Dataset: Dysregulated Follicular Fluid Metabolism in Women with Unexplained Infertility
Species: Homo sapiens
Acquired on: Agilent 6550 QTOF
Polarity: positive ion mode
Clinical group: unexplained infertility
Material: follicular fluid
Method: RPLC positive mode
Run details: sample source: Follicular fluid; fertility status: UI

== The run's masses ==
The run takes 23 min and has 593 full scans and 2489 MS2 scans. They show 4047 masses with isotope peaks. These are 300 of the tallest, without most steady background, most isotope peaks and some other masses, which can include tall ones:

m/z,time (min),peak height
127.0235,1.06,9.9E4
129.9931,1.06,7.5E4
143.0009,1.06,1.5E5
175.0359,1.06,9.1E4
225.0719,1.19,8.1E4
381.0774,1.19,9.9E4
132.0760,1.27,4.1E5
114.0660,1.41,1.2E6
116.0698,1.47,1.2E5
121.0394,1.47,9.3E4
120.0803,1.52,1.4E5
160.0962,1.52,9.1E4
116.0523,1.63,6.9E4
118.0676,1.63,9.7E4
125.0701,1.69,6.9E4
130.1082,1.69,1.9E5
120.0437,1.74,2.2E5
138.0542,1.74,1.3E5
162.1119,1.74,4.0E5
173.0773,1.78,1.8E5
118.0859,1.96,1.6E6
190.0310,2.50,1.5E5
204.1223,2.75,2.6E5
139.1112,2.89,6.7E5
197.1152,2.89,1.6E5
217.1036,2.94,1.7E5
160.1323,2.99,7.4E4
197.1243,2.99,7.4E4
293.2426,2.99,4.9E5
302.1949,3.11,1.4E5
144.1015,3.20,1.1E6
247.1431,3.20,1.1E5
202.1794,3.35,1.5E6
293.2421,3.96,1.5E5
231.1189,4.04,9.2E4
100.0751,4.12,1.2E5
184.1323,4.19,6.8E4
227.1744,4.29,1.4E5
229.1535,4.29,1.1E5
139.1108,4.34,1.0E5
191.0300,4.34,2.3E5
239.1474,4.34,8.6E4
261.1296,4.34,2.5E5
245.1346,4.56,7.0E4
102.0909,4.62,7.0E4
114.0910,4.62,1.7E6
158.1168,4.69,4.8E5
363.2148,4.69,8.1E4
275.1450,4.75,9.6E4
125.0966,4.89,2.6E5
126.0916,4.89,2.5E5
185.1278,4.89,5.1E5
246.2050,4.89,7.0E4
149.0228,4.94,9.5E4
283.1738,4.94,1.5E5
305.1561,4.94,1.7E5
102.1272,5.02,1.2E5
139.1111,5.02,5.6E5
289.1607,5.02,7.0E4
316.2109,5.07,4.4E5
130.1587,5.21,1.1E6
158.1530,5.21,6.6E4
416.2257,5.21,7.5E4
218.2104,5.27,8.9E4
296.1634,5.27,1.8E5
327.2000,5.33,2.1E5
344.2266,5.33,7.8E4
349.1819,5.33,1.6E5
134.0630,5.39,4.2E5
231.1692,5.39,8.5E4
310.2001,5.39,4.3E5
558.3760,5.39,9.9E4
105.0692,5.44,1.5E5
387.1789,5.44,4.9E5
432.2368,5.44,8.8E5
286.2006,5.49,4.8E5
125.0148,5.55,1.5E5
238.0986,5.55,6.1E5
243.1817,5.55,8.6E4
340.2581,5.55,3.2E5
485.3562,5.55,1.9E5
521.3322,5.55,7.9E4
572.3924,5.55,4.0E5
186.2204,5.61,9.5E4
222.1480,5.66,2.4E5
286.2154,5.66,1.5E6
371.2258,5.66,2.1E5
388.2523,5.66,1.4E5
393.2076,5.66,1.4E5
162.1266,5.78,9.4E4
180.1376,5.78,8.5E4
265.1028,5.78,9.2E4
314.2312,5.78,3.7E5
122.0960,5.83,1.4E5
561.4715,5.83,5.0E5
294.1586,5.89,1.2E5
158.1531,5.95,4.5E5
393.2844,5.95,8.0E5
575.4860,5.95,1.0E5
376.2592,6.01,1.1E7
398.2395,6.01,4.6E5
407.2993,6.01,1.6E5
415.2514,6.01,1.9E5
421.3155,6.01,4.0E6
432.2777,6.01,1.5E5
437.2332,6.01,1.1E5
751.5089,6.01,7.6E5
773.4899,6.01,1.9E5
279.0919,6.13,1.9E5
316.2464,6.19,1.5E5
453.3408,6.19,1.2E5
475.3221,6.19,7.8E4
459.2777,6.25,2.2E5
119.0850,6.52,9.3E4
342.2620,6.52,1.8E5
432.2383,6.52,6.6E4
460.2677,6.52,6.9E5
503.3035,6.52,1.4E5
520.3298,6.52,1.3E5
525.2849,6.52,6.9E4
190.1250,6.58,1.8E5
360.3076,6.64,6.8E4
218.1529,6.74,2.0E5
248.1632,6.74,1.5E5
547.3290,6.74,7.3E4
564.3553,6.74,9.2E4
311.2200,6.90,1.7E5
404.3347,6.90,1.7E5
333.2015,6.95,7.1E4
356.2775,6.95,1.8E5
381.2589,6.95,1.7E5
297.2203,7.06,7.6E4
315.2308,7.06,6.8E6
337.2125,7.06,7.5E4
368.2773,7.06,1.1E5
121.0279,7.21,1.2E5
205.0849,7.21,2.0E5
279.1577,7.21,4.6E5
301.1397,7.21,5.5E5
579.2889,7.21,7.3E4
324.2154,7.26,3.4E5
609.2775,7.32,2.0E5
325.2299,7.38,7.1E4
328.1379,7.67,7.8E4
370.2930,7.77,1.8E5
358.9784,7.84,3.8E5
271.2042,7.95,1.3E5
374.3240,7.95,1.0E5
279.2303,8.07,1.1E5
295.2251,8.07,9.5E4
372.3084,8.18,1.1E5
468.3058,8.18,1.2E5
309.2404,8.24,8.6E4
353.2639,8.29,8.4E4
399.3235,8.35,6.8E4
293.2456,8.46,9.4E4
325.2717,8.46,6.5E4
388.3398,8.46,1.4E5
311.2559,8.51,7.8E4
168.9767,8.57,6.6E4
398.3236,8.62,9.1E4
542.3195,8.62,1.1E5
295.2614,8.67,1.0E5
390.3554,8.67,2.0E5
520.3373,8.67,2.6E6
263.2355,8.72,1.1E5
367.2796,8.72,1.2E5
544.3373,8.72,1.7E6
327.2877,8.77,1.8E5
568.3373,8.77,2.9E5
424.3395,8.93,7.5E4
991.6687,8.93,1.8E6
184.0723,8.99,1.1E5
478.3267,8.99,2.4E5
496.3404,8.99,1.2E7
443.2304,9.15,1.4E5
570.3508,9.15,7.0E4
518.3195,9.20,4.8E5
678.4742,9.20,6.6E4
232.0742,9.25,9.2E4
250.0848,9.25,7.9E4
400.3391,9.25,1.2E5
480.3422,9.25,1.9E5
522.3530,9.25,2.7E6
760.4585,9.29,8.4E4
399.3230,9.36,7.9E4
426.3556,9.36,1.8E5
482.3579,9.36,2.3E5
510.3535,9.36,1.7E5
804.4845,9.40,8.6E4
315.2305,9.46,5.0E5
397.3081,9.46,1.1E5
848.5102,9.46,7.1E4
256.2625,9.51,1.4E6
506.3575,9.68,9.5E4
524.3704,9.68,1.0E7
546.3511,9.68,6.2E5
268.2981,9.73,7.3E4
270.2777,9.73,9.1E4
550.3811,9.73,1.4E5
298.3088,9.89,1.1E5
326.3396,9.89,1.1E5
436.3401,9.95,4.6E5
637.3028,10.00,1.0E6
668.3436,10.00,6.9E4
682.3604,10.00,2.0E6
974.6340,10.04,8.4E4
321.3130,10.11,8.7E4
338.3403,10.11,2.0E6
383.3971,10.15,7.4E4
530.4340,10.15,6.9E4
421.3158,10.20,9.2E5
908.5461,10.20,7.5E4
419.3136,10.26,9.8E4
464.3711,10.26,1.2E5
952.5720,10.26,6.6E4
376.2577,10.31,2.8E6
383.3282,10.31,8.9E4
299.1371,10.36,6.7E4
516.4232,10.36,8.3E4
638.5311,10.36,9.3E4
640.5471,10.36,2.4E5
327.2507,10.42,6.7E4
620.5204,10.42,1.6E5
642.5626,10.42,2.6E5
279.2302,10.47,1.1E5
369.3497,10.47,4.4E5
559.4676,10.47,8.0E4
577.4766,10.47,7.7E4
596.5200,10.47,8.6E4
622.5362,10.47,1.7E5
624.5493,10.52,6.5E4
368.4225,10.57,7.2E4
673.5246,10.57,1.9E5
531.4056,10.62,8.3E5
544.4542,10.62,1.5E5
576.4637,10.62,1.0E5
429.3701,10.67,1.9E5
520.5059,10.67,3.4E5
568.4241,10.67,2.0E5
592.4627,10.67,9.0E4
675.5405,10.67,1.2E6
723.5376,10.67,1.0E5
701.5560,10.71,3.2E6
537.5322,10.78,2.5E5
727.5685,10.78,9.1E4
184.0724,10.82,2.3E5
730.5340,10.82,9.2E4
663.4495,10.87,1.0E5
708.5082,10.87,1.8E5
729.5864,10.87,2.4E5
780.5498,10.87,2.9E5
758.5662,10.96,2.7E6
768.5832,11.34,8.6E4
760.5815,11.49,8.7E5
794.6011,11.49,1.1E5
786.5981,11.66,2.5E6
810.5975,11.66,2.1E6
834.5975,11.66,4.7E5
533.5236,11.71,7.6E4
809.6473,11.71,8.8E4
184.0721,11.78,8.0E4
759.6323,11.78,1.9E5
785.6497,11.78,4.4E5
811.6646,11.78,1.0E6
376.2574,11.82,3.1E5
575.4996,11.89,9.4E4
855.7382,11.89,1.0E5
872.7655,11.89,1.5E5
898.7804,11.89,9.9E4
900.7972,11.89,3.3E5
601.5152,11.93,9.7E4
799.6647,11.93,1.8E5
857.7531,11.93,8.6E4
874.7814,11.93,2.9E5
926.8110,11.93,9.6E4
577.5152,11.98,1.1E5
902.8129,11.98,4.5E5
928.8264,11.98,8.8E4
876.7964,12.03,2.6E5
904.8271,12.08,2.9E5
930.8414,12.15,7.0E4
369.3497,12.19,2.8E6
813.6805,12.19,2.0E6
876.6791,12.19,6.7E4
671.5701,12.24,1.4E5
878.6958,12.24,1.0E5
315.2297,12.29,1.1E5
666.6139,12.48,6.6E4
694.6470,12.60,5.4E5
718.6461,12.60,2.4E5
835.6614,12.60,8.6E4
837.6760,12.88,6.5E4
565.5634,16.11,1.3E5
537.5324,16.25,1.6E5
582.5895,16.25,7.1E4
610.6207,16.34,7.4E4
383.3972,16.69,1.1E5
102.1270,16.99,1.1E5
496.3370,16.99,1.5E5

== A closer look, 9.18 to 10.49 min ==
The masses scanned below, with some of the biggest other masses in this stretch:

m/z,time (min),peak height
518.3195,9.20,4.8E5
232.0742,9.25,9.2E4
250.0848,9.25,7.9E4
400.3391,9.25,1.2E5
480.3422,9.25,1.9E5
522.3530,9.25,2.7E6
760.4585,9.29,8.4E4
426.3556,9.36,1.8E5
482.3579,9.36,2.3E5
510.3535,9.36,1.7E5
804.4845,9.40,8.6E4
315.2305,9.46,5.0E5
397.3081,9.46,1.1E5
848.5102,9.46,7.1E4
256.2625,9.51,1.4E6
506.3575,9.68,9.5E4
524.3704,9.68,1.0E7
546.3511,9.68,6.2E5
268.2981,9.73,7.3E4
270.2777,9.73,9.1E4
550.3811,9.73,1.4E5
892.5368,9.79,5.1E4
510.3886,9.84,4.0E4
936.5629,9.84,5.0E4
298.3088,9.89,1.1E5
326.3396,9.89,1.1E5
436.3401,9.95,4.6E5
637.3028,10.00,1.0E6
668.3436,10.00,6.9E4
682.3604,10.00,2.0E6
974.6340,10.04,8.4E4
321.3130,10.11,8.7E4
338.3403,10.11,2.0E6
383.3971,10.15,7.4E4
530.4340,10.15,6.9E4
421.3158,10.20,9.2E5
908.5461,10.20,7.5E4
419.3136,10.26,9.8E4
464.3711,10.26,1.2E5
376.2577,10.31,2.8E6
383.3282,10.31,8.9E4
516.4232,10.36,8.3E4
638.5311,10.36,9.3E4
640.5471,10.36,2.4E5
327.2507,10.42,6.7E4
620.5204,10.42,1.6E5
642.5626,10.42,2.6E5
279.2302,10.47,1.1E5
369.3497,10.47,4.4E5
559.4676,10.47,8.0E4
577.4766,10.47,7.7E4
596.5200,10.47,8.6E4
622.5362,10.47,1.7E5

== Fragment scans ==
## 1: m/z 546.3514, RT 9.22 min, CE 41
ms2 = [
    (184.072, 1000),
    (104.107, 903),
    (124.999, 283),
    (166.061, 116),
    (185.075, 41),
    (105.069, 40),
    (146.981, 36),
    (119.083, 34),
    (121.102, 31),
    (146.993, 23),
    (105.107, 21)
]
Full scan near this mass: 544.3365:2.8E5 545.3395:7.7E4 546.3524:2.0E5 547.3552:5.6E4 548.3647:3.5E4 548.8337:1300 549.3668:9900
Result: C28H53NO7P+; most likely C28H52NO7P as [M+H]+. No structure assigned.
Peak formulas, by exact mass:
  104.107 C5H14NO+
  124.999 C2H6O4P+
  166.061 C5H13NO3P+
  184.072 C5H15NO4P+

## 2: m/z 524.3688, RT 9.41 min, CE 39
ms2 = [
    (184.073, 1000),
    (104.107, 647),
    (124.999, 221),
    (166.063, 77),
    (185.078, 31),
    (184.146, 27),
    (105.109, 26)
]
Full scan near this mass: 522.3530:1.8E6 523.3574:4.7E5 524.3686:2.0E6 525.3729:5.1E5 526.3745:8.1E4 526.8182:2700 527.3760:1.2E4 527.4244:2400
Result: [M+H]+ of LPC 18:0, C26H54NO7P (rule-based lipid annotation). Branching and the place of the chain on the backbone are not determined.
Peak formulas, by exact mass:
  104.107 C5H14NO+
  124.999 C2H6O4P+
  166.063 C12H8N+
  184.073 C5H15NO4P+

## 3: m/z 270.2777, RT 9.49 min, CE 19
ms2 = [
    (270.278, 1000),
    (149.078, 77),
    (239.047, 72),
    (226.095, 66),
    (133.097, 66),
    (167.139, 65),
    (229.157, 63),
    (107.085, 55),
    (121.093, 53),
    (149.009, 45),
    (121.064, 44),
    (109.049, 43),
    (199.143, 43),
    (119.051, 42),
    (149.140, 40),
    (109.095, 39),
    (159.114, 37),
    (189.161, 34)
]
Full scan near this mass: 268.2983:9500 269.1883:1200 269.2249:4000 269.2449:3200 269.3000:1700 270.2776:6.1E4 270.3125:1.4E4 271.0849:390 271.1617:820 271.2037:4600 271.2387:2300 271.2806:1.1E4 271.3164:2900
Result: Best ion formula, uncertain: C17H36NO+. A better scan would help confirm this.

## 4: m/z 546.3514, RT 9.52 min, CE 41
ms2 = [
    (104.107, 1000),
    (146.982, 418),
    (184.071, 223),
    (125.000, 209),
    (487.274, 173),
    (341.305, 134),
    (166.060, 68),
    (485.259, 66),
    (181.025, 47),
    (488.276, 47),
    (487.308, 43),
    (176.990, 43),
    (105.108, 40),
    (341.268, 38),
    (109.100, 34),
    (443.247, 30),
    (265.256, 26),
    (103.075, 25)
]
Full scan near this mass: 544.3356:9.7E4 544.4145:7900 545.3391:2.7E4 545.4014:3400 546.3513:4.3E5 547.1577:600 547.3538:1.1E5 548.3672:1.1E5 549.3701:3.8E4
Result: Elutes with scan 2, and the two masses fit one molecule, C26H54NO7P, as [M+H]+ there and [M+Na]+ here. The ion is then C26H54NNaO7P+.
Peak formulas, by exact mass:
  104.107 C5H14NO+
  146.982 C2H5NaO4P+
  341.305 C24H39N+•
  487.274 C23H45NaO7P+ (loss of C3H9N)

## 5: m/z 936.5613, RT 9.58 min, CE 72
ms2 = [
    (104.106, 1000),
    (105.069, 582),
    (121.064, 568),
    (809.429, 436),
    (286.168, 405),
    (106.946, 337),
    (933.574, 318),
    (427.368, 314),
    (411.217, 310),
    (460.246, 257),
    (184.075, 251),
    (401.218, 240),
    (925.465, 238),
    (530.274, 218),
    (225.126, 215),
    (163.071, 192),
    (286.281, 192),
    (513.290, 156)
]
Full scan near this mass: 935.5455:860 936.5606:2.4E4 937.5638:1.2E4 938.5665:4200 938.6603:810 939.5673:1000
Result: Small ions: 105.069 C8H9+, 104.106 C5H14NO+. Commonly read as 104.106 (choline), though other structures fit.

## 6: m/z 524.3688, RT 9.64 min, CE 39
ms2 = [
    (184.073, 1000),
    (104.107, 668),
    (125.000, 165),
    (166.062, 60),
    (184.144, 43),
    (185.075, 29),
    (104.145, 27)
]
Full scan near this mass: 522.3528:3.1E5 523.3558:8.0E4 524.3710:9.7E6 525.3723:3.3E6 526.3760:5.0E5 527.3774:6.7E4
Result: Level 3: LPC 18:0 | C26H54NO7P | [M+H]+.
Peak formulas, by exact mass:
  104.107 C5H14NO+
  125.000 C2H6O4P+
  166.062 C5H13NO3P+
  184.073 C5H15NO4P+

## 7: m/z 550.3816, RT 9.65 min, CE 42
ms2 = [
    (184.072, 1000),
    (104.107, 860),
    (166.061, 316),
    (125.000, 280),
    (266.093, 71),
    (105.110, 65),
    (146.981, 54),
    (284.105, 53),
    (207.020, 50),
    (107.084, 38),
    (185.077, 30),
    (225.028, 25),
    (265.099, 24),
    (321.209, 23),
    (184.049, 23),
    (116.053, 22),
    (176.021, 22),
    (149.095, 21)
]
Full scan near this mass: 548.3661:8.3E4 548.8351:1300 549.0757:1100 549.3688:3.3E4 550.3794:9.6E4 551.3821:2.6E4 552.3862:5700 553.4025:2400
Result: Lipid LPC 20:1 (C28H56NO7P, [M+H]+); chains and positions are not fixed.
Peak formulas, by exact mass:
  104.107 C5H14NO+
  125.000 C2H6O4P+
  166.061 C9H10O3+•
  184.072 C5H15NO4P+
  207.020 C10H8O3P+
  266.093 C13H17NO3P+

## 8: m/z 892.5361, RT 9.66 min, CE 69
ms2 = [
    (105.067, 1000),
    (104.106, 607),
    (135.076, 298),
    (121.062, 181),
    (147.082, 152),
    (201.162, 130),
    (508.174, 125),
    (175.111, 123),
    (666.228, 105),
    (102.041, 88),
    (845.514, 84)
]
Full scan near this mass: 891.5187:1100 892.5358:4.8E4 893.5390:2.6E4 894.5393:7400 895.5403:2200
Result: Best ion formula, uncertain: C48H78NO14+. Some main peaks are unassigned, so the spectrum may be mixed.

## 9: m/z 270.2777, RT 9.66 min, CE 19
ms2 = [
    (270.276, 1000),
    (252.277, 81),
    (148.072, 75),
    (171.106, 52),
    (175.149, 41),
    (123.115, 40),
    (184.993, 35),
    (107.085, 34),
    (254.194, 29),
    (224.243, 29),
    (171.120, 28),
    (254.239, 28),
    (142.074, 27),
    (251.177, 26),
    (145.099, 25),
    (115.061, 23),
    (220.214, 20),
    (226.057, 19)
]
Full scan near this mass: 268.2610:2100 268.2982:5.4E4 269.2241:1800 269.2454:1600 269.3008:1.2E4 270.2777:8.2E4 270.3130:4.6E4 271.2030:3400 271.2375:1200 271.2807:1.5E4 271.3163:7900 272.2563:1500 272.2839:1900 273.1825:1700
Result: Best ion formula, uncertain: C17H36NO+.

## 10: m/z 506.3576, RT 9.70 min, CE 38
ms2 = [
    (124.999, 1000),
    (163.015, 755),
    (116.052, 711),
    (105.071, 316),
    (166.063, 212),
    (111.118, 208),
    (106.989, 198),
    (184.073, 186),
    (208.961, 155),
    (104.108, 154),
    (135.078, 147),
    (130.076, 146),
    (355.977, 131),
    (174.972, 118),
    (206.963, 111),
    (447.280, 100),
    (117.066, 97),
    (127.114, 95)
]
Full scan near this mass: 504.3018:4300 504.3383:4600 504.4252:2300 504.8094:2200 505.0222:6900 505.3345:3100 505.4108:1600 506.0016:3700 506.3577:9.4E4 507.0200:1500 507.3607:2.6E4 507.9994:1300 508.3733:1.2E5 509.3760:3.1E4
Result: Best ion formula, uncertain: C26H53NO6P+.
Peak formulas, by exact mass:
  106.989 C2H4O3P+
  124.999 C2H6O4P+
  130.076 C10H10+•
  163.015 C5H8O4P+
  166.063 C12H8N+
  184.073 C5H15NO4P+

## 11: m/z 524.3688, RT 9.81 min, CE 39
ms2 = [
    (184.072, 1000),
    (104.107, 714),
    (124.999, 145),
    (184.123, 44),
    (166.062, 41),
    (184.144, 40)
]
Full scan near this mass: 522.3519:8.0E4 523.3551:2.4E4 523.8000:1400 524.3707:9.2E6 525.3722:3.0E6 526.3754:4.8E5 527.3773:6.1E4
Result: Fragments are those of a lysophosphatidylcholine. Mass fits LPC 18:0, C26H54NO7P, as [M+H]+.
Peak formulas, by exact mass:
  104.107 C5H14NO+
  124.999 C2H6O4P+
  166.062 C5H13NO3P+
  184.072 C5H15NO4P+

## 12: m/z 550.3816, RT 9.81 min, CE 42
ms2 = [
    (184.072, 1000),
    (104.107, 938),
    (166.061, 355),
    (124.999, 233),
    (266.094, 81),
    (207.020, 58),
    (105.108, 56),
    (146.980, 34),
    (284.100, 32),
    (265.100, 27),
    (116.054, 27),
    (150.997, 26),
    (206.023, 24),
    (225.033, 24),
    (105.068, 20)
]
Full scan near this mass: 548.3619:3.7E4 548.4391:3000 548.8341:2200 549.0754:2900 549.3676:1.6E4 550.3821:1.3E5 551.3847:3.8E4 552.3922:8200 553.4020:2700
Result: Lipid LPC 20:1 (C28H56NO7P, [M+H]+); chains and positions are not fixed.
Peak formulas, by exact mass:
  104.107 C5H14NO+
  124.999 C2H6O4P+
  166.061 C5H13NO3P+
  184.072 C5H15NO4P+
  207.020 C10H8O3P+

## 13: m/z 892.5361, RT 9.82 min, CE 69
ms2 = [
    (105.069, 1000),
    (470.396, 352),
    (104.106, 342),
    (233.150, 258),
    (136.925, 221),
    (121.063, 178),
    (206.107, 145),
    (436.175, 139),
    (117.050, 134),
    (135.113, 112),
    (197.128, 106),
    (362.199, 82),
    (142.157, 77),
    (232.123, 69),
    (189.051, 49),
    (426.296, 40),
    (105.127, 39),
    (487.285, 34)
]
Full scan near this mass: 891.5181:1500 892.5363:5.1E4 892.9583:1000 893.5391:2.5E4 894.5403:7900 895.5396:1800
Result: Small ions: 105.069 C8H9+, 104.106 C5H14NO+. Commonly read as 104.106 (choline), though other structures fit.

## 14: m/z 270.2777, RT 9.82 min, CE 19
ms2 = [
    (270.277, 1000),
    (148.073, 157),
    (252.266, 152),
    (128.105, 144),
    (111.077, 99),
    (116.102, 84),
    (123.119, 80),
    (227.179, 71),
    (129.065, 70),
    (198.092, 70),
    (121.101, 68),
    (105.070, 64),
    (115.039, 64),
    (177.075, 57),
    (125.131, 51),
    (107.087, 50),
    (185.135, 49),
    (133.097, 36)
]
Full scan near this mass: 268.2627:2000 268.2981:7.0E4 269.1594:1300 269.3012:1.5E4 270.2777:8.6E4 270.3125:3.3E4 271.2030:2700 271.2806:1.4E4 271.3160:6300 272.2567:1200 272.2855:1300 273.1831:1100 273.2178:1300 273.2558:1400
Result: Best ion formula, uncertain: C17H36NO+.

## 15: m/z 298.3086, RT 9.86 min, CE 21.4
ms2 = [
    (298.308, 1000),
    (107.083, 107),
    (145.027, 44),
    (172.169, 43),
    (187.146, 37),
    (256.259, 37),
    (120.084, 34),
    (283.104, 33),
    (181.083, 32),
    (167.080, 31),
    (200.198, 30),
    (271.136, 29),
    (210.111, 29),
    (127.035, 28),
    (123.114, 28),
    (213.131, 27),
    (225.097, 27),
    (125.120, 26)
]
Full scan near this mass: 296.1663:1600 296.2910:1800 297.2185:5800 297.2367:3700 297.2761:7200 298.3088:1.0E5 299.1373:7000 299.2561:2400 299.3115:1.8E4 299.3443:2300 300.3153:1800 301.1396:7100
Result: Best ion formula, uncertain: C19H40NO+.

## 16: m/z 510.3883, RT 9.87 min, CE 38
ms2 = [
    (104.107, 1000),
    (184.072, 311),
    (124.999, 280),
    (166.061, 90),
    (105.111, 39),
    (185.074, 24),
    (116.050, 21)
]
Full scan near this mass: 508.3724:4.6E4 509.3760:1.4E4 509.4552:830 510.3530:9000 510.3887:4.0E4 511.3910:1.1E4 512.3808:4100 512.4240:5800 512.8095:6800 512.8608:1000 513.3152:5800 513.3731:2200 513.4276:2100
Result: [M+H]+ of LPC O-18:0, C26H56NO6P; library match, given at the level the spectrum supports.
Peak formulas, by exact mass:
  104.107 C5H14NO+
  124.999 C2H6O4P+
  184.072 C5H15NO4P+

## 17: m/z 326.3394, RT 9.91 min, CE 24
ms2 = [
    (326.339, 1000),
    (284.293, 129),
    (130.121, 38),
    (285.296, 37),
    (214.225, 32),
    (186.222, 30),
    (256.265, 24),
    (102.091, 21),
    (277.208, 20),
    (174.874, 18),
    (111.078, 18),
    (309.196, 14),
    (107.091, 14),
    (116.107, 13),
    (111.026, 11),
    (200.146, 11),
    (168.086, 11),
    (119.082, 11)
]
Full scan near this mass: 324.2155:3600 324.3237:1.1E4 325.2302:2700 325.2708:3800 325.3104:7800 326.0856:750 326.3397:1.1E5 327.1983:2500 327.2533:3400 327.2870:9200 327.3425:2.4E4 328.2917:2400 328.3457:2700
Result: C21H44NO+; most likely C21H43NO as [M+H]+. No structure assigned.

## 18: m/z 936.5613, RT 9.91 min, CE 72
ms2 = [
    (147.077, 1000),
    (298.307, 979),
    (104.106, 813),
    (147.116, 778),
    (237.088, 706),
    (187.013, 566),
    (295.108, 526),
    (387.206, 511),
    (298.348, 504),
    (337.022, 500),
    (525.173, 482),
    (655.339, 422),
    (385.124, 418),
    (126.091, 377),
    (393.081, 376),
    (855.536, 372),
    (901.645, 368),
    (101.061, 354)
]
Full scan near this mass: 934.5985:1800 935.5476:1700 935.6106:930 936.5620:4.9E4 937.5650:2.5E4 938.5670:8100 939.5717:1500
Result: Small ions: 147.116 C11H15+, 126.091 C7H12NO+, 104.106 C5H14NO+. Commonly read as 104.106 (choline), though other structures fit.

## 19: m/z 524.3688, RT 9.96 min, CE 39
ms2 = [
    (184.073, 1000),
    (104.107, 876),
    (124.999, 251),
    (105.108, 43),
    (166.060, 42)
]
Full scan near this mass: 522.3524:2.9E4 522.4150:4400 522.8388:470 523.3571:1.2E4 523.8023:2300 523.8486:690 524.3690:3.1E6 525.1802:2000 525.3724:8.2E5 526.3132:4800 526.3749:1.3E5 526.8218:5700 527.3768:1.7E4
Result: lysophosphatidylcholine; LPC 18:0; C26H54NO7P; [M+H]+. Branching and the place of the chain on the backbone are not determined.
Peak formulas, by exact mass:
  104.107 C5H14NO+
  124.999 C2H6O4P+
  184.073 C5H15NO4P+

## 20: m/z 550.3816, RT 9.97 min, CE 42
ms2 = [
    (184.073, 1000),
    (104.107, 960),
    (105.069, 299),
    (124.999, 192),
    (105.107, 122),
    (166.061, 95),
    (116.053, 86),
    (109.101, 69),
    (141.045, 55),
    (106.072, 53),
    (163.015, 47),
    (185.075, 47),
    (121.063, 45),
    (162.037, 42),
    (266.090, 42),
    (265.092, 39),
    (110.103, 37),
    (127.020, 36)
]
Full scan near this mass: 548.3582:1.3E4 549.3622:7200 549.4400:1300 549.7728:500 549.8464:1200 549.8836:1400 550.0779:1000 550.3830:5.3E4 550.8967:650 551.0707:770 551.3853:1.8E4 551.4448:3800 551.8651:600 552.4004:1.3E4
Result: LPC 20:1, C28H56NO7P, [M+H]+; lysophosphatidylcholine by its class-specific fragments.
Peak formulas, by exact mass:
  104.107 C5H14NO+
  105.069 C8H9+
  109.101 C8H13+
  124.999 C2H6O4P+
  163.015 C5H8O4P+
  166.061 C5H13NO3P+
  184.073 C5H15NO4P+

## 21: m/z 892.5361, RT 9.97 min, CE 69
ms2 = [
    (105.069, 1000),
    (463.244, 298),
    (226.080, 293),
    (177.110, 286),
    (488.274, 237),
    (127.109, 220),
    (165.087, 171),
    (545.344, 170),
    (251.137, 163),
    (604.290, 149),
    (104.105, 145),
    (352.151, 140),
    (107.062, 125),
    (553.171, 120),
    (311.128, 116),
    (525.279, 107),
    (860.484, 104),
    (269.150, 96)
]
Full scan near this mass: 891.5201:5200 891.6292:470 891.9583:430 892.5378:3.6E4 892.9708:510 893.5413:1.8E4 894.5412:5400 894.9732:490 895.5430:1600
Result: Small ions: 105.069 C8H9+.

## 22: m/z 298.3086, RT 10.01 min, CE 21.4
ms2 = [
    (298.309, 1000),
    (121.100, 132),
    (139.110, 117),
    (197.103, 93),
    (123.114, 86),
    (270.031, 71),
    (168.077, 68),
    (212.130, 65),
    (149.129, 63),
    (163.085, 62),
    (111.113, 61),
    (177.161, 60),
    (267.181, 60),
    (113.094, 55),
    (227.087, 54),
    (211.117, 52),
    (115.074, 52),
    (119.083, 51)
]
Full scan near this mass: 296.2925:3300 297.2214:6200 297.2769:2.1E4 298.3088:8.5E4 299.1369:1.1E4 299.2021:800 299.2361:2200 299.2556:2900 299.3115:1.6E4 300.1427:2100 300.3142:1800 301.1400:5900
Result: Best ion formula, uncertain: C19H40NO+.

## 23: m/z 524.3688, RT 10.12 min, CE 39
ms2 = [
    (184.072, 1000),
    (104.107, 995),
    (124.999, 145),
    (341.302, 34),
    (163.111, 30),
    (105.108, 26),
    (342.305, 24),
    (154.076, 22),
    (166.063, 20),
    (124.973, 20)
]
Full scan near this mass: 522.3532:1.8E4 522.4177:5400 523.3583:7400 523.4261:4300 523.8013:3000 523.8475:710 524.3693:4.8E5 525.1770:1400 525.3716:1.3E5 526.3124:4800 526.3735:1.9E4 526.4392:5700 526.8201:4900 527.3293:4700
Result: Lipid: LPC 18:0 (C26H54NO7P, [M+H]+).
Peak formulas, by exact mass:
  104.107 C5H14NO+
  124.999 C2H6O4P+
  184.072 C5H15NO4P+

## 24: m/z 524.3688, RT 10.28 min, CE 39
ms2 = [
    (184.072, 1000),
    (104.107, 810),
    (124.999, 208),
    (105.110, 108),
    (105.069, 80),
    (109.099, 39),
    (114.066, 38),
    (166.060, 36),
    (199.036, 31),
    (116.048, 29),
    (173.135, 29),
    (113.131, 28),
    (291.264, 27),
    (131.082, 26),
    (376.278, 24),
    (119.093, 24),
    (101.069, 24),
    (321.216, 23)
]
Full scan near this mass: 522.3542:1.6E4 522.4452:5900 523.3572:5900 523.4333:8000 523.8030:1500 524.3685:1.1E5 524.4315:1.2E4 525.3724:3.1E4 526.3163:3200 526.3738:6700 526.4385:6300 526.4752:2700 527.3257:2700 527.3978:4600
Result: Lipid: LPC 18:0 (C26H54NO7P, [M+H]+).
Peak formulas, by exact mass:
  104.107 C5H14NO+
  105.069 C8H9+
  124.999 C2H6O4P+
  184.072 C5H15NO4P+

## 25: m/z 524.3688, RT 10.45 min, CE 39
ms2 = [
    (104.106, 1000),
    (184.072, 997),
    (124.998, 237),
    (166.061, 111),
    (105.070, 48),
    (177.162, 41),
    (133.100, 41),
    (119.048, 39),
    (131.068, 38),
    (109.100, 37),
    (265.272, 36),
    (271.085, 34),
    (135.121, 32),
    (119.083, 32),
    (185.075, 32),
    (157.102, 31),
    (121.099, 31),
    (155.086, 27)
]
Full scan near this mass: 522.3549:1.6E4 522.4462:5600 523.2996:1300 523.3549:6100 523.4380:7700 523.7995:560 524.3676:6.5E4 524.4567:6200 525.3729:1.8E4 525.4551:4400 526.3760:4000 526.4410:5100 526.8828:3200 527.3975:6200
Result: LPC 18:0, C26H54NO7P, [M+H]+; lysophosphatidylcholine by its class-specific fragments.
Peak formulas, by exact mass:
  104.106 C5H14NO+
  105.070 C8H9+
  133.100 C10H13+
  166.061 C5H13NO3P+
  177.162 C13H21+
  184.072 C5H15NO4P+

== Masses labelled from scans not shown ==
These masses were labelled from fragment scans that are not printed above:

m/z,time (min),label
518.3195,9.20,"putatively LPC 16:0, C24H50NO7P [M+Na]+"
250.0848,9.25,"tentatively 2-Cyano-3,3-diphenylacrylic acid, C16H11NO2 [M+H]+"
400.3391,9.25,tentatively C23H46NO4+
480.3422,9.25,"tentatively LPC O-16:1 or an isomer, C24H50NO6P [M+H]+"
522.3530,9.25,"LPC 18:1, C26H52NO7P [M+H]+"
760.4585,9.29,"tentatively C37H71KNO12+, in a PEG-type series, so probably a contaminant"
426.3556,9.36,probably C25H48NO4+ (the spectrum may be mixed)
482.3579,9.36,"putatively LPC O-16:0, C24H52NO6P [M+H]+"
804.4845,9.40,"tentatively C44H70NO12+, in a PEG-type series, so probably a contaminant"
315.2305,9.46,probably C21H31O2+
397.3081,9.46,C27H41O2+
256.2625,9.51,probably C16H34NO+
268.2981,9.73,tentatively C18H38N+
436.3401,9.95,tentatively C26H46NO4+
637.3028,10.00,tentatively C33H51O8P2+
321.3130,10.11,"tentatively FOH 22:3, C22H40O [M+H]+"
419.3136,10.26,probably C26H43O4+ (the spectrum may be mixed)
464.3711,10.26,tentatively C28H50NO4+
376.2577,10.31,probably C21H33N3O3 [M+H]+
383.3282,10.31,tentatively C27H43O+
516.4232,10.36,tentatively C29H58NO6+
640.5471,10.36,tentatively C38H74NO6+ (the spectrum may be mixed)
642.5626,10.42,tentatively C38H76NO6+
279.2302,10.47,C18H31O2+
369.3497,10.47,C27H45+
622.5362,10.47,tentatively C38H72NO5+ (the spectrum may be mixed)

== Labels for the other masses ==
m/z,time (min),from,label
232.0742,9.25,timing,"probably [M+H-H2O]+ of the molecule that gives 250.0848 (tentatively 2-Cyano-3,3-diphenylacrylic acid)"
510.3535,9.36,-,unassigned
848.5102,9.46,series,"likely a PEG-type polymer or detergent, in a series 44.026 Da apart in neutral mass"
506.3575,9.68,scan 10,tentatively C26H53NO6P+
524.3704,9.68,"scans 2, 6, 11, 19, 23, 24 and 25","LPC 18:0, C26H54NO7P [M+H]+"
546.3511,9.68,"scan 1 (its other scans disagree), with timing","probably C28H52NO7P [M+H]+, though it may just be [M+Na]+ of the molecule that gives 524.3704 (LPC 18:0)"
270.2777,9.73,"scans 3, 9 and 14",tentatively C17H36NO+
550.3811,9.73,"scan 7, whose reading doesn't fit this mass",unassigned
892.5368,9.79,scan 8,"tentatively C48H78NO14+ (the spectrum may be mixed), in a PEG-type series, so probably a contaminant"
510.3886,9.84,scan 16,"putatively LPC O-18:0, C26H56NO6P [M+H]+"
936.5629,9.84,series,"likely a PEG-type polymer or detergent, in a series 44.026 Da apart in neutral mass"
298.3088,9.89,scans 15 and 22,tentatively C19H40NO+
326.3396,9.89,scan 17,probably C21H43NO [M+H]+
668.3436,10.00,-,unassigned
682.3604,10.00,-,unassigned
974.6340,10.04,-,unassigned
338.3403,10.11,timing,probably [M+NH4]+ of the molecule that gives 321.3130 (tentatively FOH 22:3)
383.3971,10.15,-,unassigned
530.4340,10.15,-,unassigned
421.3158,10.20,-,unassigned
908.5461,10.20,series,"likely a PEG-type polymer or detergent, in a series 44.026 Da apart in neutral mass"
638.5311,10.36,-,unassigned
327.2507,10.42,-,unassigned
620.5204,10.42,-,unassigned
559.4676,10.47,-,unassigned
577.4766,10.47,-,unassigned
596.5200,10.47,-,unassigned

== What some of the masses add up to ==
- At 9.25 min, 2 masses probably come from one molecule, tentatively 2-Cyano-3,3-diphenylacrylic acid (C16H11NO2): 250.0848 [M+H]+ and 232.0742 [M+H-H2O]+.
- At 10.11 min, 2 masses probably come from one molecule, tentatively FOH 22:3 (C22H40O): 321.3130 [M+H]+ and 338.3403 [M+NH4]+.